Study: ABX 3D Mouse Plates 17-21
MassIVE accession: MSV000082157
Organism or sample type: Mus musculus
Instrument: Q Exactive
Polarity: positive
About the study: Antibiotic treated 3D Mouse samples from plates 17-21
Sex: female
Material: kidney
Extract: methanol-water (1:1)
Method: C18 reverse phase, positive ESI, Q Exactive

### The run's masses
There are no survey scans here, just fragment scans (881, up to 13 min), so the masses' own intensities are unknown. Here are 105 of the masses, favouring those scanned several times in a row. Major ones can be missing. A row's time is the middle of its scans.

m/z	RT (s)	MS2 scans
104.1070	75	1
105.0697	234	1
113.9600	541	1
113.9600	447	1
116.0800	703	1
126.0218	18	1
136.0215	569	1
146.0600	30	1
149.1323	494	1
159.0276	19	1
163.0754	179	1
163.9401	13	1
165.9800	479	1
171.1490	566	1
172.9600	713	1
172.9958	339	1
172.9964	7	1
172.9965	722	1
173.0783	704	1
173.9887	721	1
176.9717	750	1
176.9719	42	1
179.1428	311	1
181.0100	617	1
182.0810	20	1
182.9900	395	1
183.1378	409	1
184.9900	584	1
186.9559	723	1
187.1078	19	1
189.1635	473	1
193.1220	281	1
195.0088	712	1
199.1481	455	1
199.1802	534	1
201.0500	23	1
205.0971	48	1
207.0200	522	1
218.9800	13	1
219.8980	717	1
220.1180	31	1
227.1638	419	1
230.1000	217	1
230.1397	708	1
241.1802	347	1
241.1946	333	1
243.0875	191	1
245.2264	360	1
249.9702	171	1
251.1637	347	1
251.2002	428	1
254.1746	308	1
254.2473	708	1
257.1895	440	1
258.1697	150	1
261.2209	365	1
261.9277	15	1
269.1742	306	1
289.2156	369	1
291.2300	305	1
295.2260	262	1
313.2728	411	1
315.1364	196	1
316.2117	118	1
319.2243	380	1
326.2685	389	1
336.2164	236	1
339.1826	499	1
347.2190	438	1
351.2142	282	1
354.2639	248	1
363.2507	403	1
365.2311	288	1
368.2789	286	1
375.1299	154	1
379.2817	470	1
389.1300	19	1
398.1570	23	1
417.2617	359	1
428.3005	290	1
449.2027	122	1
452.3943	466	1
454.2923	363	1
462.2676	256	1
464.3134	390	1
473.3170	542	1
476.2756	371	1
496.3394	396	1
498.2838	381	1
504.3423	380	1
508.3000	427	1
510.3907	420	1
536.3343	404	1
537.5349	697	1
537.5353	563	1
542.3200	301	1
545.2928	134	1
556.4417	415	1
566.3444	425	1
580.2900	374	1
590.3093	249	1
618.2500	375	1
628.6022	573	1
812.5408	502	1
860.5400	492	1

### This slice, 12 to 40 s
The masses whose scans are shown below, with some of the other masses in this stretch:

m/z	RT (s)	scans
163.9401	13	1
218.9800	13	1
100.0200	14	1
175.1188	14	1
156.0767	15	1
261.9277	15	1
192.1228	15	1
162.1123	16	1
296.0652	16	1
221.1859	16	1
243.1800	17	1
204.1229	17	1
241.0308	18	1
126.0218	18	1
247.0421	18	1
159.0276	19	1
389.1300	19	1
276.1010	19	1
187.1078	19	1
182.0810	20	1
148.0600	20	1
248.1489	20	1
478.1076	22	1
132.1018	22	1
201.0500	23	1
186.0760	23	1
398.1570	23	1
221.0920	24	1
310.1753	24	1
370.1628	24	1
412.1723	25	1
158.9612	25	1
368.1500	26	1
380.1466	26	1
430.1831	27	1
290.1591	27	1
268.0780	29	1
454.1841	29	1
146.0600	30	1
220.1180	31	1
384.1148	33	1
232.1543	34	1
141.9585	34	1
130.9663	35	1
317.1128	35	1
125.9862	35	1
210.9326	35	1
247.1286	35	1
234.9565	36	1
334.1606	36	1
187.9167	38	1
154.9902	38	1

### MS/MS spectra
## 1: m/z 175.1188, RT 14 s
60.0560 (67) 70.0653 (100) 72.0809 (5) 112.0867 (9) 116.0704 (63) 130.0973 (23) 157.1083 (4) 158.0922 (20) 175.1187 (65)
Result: Neutral formula C6H14N4O2 ([M+H]+); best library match Arginine, SMILES N=C(N)NCCCC(N)C(=O)O. No standard was run, so an isomer is possible.
Peaks: 175.1187: C6H15N4O2+ precursor; 158.0922: C6H12N3O2+ (NH3 lost); 157.1083: C6H13N4O+ (H2O lost); 130.0973: C5H12N3O+ (CH3NO lost); 116.0704: C5H10NO2+ (*CCCC(N)C(=O)O); 112.0867: C5H10N3+ (CH5NO2 lost); 72.0809: C4H10N+ (C2H5N3O2 lost); 70.0653: C4H8N+ (C2H7N3O2 lost)

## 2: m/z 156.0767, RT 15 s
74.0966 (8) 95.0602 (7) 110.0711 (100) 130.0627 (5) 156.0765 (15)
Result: Putatively histidine (C6H9N3O2, [M+H]+): NC(Cc1cnc[nH]1)C(=O)O.
Peaks: 156.0765: C6H10N3O2+ precursor; 110.0711: C5H8N3+ histidine immonium; 95.0602: C5H7N2+ (CH3NO2 lost)

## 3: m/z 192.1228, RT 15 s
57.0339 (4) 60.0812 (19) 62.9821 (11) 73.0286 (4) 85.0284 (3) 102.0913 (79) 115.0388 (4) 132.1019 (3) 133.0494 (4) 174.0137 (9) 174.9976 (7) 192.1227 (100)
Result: Ion formula C8H18NO4+; adduct and structure open. Estimated probability 1.00.
Chance of each structure for C8H18NO4 [M]+: 10% C[N+](C)(C)CC(O)C(O)C(O)C=O (in silico); 5% C[N+](C)(C)CC1OC(O)C(O)C1O (in silico); 85% none of these
Peaks: 192.1227: C8H18NO4+ precursor; 133.0494: C5H9O4+ (C3H9N lost); 132.1019: C6H14NO2+ (C2H4O2 lost); 115.0388: C5H7O3+; 102.0913: C5H12NO+ (C3H6O3 lost); 85.0284: C4H5O2+; 73.0286: C3H5O2+ (C5H13NO2 lost); 60.0812: C3H10N+ (C5H8O4 lost); 57.0339: C3H5O+ (C5H13NO3 lost)

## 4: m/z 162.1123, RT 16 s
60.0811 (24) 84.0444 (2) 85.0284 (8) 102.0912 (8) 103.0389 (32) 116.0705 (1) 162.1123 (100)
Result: Ion formula C7H16NO3+; adduct and structure open. Estimated probability 1.00.
Peaks: 162.1123: C7H16NO3+ precursor; 116.0705: C5H10NO2+ (C2H6O lost); 103.0389: C4H7O3+ (C3H9N lost); 102.0912: C5H12NO+ (C2H4O2 lost); 85.0284: C4H5O2+; 84.0444: C4H6NO+; 60.0811: C3H10N+ (C4H6O3 lost)

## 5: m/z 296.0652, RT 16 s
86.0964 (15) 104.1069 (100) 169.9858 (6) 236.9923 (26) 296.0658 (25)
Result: [M+K]+ of C8H20NO6P: Glycero-3-phosphocholine, C[N+](C)(C)CCOP(=O)([O-])OCC(O)CO. Estimated probability 0.95.
Chance of each structure for C8H20NO6P [M+K]+: 95% Glycero-3-phosphocholine, C[N+](C)(C)CCOP(=O)([O-])OCC(O)CO; 5% none of these
Peaks: 296.0658: C8H20KNO6P+ precursor; 236.9923: C5H11KO6P+ (*CCOP(=O)([O-])OCC(O)CO); 104.1069: C5H14NO+ choline; 86.0964: C5H12N+

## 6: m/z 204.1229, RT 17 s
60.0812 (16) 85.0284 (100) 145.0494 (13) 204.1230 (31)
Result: C9H18NO4, seen as [M]+. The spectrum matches Acetylcarnitine, CC(=O)OC(CC(=O)O)C[N+](C)(C)C (MSI level 2). Lipid shorthand: CAR 2:0.
Peaks: 204.1230: C9H18NO4+ precursor; 145.0494: C6H9O4+ (*CC(CC(=O)O)OC(C)=O); 85.0284: C4H5O2+ acylcarnitine marker; 60.0812: C3H10N+ protonated trimethylamine

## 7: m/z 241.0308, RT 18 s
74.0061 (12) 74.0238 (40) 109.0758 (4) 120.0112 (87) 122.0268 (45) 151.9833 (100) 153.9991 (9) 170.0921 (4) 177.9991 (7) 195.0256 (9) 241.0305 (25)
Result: [M+H]+, C6H12N2O4S2, NC(CSSCC(N)C(=O)O)C(=O)O, Cystine [level 2].
Peaks: 241.0305: C6H13N2O4S2+ precursor; 195.0256: C5H11N2O2S2+ (CH2O2 lost); 177.9991: C5H8NO2S2+ (CH5NO2 lost); 153.9991: C3H8NO2S2+ (C3H5NO2 lost); 151.9833: C3H6NO2S2+ (C3H7NO2 lost); 122.0268: C3H8NO2S+ (C3H5NO2S lost); 120.0112: C3H6NO2S+ (C3H7NO2S lost); 74.0238: C2H4NO2+ (C4H9NO2S2 lost); 74.0061: C2H4NS+ (C4H9NO4S lost)

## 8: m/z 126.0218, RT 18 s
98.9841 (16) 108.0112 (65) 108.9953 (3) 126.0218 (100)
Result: [M+H]+ of C2H7NO3S: Taurine, NCCS(=O)(=O)O. Estimated probability 0.97.
Chance of each structure for C2H7NO3S [M+H]+: 97% Taurine, NCCS(=O)(=O)O; 3% none of these
Peaks: 126.0218: C2H8NO3S+ precursor; 108.9953: C2H5O3S+ (NH3 lost); 108.0112: C2H6NO2S+ (H2O lost)

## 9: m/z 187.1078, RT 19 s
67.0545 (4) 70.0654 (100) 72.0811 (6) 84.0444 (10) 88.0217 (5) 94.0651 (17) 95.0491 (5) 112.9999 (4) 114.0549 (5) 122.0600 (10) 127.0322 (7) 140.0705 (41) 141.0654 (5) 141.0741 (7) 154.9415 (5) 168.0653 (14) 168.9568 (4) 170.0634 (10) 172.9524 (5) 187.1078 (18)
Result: Ion C8H15N2O3+, likely [M+H]+ of C8H14N2O3; structure open. Estimated probability 0.90.
Peaks: 187.1078: C8H15N2O3+ precursor; 141.0654: C6H9N2O2+ (C2H6O lost); 140.0705: C7H10NO2+ (CH5NO lost); 122.0600: C7H8NO+; 114.0549: C5H8NO2+ (C3H7NO lost); 95.0491: C6H7O+ (C2H8N2O2 lost); 94.0651: C6H8N+ (C2H7NO3 lost); 84.0444: C4H6NO+ (C4H9NO2 lost); 72.0811: C4H10N+ (C4H5NO3 lost); 70.0654: C4H8N+ (C4H7NO3 lost); 67.0545: C5H7+ (C3H8N2O3 lost)

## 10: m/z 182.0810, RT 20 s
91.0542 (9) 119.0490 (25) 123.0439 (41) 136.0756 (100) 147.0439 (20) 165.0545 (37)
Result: Putatively Tyrosine (C9H11NO3, [M+H]+): NC(Cc1ccc(O)cc1)C(=O)O.
Peaks: 165.0545: C9H9O3+ (NH3 lost); 147.0439: C9H7O2+ (H2O + NH3 lost); 136.0756: C8H10NO+ (CH2O2 lost); 123.0439: C7H7O2+ (C2H5NO lost); 119.0490: C8H7O+ (CH5NO2 lost); 91.0542: C7H7+ (C2H5NO3 lost)

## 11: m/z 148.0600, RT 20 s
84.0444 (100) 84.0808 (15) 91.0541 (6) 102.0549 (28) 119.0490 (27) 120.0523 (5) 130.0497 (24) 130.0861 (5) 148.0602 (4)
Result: C5H9NO4, [M+H]+: glutamic acid or an isomer (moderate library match). OC(=O)CCC(N)C(=O)O.
Peaks: 148.0602: C5H10NO4+ precursor; 130.0497: C5H8NO3+ (H2O lost); 102.0549: C4H8NO2+ (CH2O2 lost); 84.0444: C4H6NO+ (CH2O2 + H2O lost)

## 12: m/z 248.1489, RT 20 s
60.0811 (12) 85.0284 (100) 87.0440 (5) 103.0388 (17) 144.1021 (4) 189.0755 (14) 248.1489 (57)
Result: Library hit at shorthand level: CAR 4:0;O | C11H21NO5 | [M+H]+.
Peaks: 248.1489: C11H22NO5+ precursor; 189.0755: C8H13O5+ (C3H9N lost); 144.1021: C7H14NO2+ (C4H8O3 lost); 103.0388: C4H7O3+ (C7H15NO2 lost); 85.0284: C4H5O2+ (C7H17NO3 lost); 60.0811: C3H10N+ (C8H12O5 lost)

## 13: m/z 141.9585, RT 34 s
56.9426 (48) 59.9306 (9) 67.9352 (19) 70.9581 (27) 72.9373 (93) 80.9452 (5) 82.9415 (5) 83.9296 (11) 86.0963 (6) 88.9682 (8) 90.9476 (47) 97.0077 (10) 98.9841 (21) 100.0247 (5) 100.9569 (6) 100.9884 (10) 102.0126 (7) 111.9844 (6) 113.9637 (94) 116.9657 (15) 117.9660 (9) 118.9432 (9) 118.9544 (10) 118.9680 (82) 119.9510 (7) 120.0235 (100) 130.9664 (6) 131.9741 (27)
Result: Reads as inorganic or metal-containing ion. Estimated probability 0.80.

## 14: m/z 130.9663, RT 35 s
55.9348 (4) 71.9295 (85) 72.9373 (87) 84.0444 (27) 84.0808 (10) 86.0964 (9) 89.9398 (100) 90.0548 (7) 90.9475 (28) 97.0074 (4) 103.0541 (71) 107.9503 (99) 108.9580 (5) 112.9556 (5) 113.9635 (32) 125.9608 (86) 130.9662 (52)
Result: Reads as inorganic or metal-containing ion. Estimated probability 0.80.

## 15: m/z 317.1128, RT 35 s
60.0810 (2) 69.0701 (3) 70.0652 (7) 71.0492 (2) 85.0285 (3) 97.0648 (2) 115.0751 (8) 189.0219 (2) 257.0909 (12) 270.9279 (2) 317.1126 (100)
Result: Precursor loses C2H4O2 to 257.0909. By mass alone: 115.0751 C6H11O2+, 97.0648 C6H9O+, 85.0285 C4H5O2+, 71.0492 C4H7O+, 70.0652 C4H8N+, 69.0701 C5H9+, 60.0810 C3H10N+. Possible markers: 85.0285 (the acylcarnitine marker), 70.0652 (proline immonium). No confident formula. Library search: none.

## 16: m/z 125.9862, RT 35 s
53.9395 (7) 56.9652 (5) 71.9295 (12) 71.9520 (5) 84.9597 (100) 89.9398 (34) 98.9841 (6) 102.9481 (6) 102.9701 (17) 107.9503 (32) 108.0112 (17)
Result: Reads as inorganic or metal-containing ion. Estimated probability 0.80.

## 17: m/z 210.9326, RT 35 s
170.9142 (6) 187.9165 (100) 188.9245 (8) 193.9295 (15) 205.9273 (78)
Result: Reads as inorganic or metal-containing ion. Estimated probability 0.80.

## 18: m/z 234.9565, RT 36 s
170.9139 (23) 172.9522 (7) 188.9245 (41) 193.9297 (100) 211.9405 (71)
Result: Reads as inorganic or metal-containing ion. Estimated probability 0.80.

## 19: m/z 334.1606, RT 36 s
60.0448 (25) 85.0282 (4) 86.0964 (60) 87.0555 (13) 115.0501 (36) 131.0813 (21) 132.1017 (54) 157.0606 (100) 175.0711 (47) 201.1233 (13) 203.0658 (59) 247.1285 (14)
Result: Tentatively Ser-Asp-Leu, CC(C)CC(NC(=O)C(CC(=O)O)NC(=O)C(N)CO)C(=O)O or a related isomer (C13H23N3O7, [M+H]+). Estimated probability 0.51.
Chance of each structure for C13H23N3O7 [M+H]+: 23% Ser-Asp-Leu, CC(C)CC(NC(=O)C(CC(=O)O)NC(=O)C(N)CO)C(=O)O; 8% Ser-Asp-Ile, CCC(C)C(NC(=O)C(CC(=O)O)NC(=O)C(N)CO)C(=O)O; 69% none of these
Peaks: 247.1285: C10H19N2O5+ (C3H5NO2 lost); 203.0658: C7H11N2O5+ (C6H13NO2 lost); 201.1233: C9H17N2O3+ (C4H7NO4 lost); 175.0711: C6H11N2O4+ (C7H13NO3 lost); 157.0606: C6H9N2O3+ (C7H15NO4 lost); 132.1017: C6H14NO2+; 131.0813: C5H11N2O2+; 115.0501: C4H7N2O2+; 87.0555: C3H7N2O+; 86.0964: C5H12N+; 85.0282: C4H5O2+; 60.0448: C2H6NO+

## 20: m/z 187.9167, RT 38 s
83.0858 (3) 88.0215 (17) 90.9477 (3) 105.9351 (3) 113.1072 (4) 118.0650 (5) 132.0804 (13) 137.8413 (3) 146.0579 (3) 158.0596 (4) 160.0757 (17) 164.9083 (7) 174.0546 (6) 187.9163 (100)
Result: Reads as inorganic or metal-containing ion. This scan alone may not settle the call. Estimated probability 0.78.

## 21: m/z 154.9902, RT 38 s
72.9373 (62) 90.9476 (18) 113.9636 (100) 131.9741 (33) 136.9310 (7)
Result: Reads as inorganic or metal-containing ion. Estimated probability 0.80.

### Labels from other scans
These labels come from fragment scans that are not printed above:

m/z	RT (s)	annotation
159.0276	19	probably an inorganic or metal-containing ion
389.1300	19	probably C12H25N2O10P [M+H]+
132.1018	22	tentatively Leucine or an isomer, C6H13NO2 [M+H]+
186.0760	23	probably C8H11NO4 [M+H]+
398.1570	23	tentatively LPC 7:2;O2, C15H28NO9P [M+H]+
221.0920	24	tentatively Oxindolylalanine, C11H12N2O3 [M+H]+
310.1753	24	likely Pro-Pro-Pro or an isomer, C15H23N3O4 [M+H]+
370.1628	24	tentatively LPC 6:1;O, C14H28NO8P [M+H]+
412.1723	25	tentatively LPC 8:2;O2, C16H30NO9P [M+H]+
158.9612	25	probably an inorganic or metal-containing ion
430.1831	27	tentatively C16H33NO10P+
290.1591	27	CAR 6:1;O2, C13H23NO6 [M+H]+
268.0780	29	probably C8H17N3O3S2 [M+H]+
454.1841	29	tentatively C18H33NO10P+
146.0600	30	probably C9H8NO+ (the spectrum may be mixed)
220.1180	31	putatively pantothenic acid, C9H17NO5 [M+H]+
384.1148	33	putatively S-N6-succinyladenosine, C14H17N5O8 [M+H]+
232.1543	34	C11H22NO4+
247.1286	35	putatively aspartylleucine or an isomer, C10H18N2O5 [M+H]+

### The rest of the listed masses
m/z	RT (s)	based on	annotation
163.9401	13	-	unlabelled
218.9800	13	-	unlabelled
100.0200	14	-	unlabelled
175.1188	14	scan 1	putatively Arginine, C6H14N4O2 [M+H]+
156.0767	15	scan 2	putatively histidine, C6H9N3O2 [M+H]+
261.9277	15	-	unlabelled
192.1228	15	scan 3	C8H18NO4+
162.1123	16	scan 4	C7H16NO3+
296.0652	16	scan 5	Glycero-3-phosphocholine, C8H20NO6P [M+K]+
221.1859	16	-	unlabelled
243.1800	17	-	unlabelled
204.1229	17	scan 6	putatively Acetylcarnitine, C9H18NO4 [M]+
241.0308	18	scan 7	putatively Cystine, C6H12N2O4S2 [M+H]+
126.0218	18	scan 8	Taurine, C2H7NO3S [M+H]+
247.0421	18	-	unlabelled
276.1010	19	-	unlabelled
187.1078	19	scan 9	probably C8H14N2O3 [M+H]+
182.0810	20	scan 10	putatively Tyrosine, C9H11NO3 [M+H]+
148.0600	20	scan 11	tentatively glutamic acid or an isomer, C5H9NO4 [M+H]+
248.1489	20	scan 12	putatively CAR 4:0;O, C11H21NO5 [M+H]+
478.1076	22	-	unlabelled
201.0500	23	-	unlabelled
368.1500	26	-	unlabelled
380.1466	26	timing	probably [M+H-H2O]+ of the molecule that gives 398.1570 (tentatively LPC 7:2;O2)
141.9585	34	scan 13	probably an inorganic or metal-containing ion
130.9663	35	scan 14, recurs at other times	probably an inorganic or metal-containing ion (perhaps background, or a peak's tail)
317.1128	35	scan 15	unlabelled
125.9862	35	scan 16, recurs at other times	probably an inorganic or metal-containing ion (perhaps background, or a peak's tail)
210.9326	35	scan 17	probably an inorganic or metal-containing ion
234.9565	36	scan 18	probably an inorganic or metal-containing ion
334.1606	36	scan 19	tentatively Ser-Asp-Leu or an isomer, C13H23N3O7 [M+H]+
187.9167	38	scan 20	probably an inorganic or metal-containing ion
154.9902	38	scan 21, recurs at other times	probably an inorganic or metal-containing ion (perhaps background, or a peak's tail)

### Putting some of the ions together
- At 23 s, 2 masses probably come from one molecule, tentatively LPC 7:2;O2 (C15H28NO9P): 398.1570 [M+H]+ and 380.1466 [M+H-H2O]+.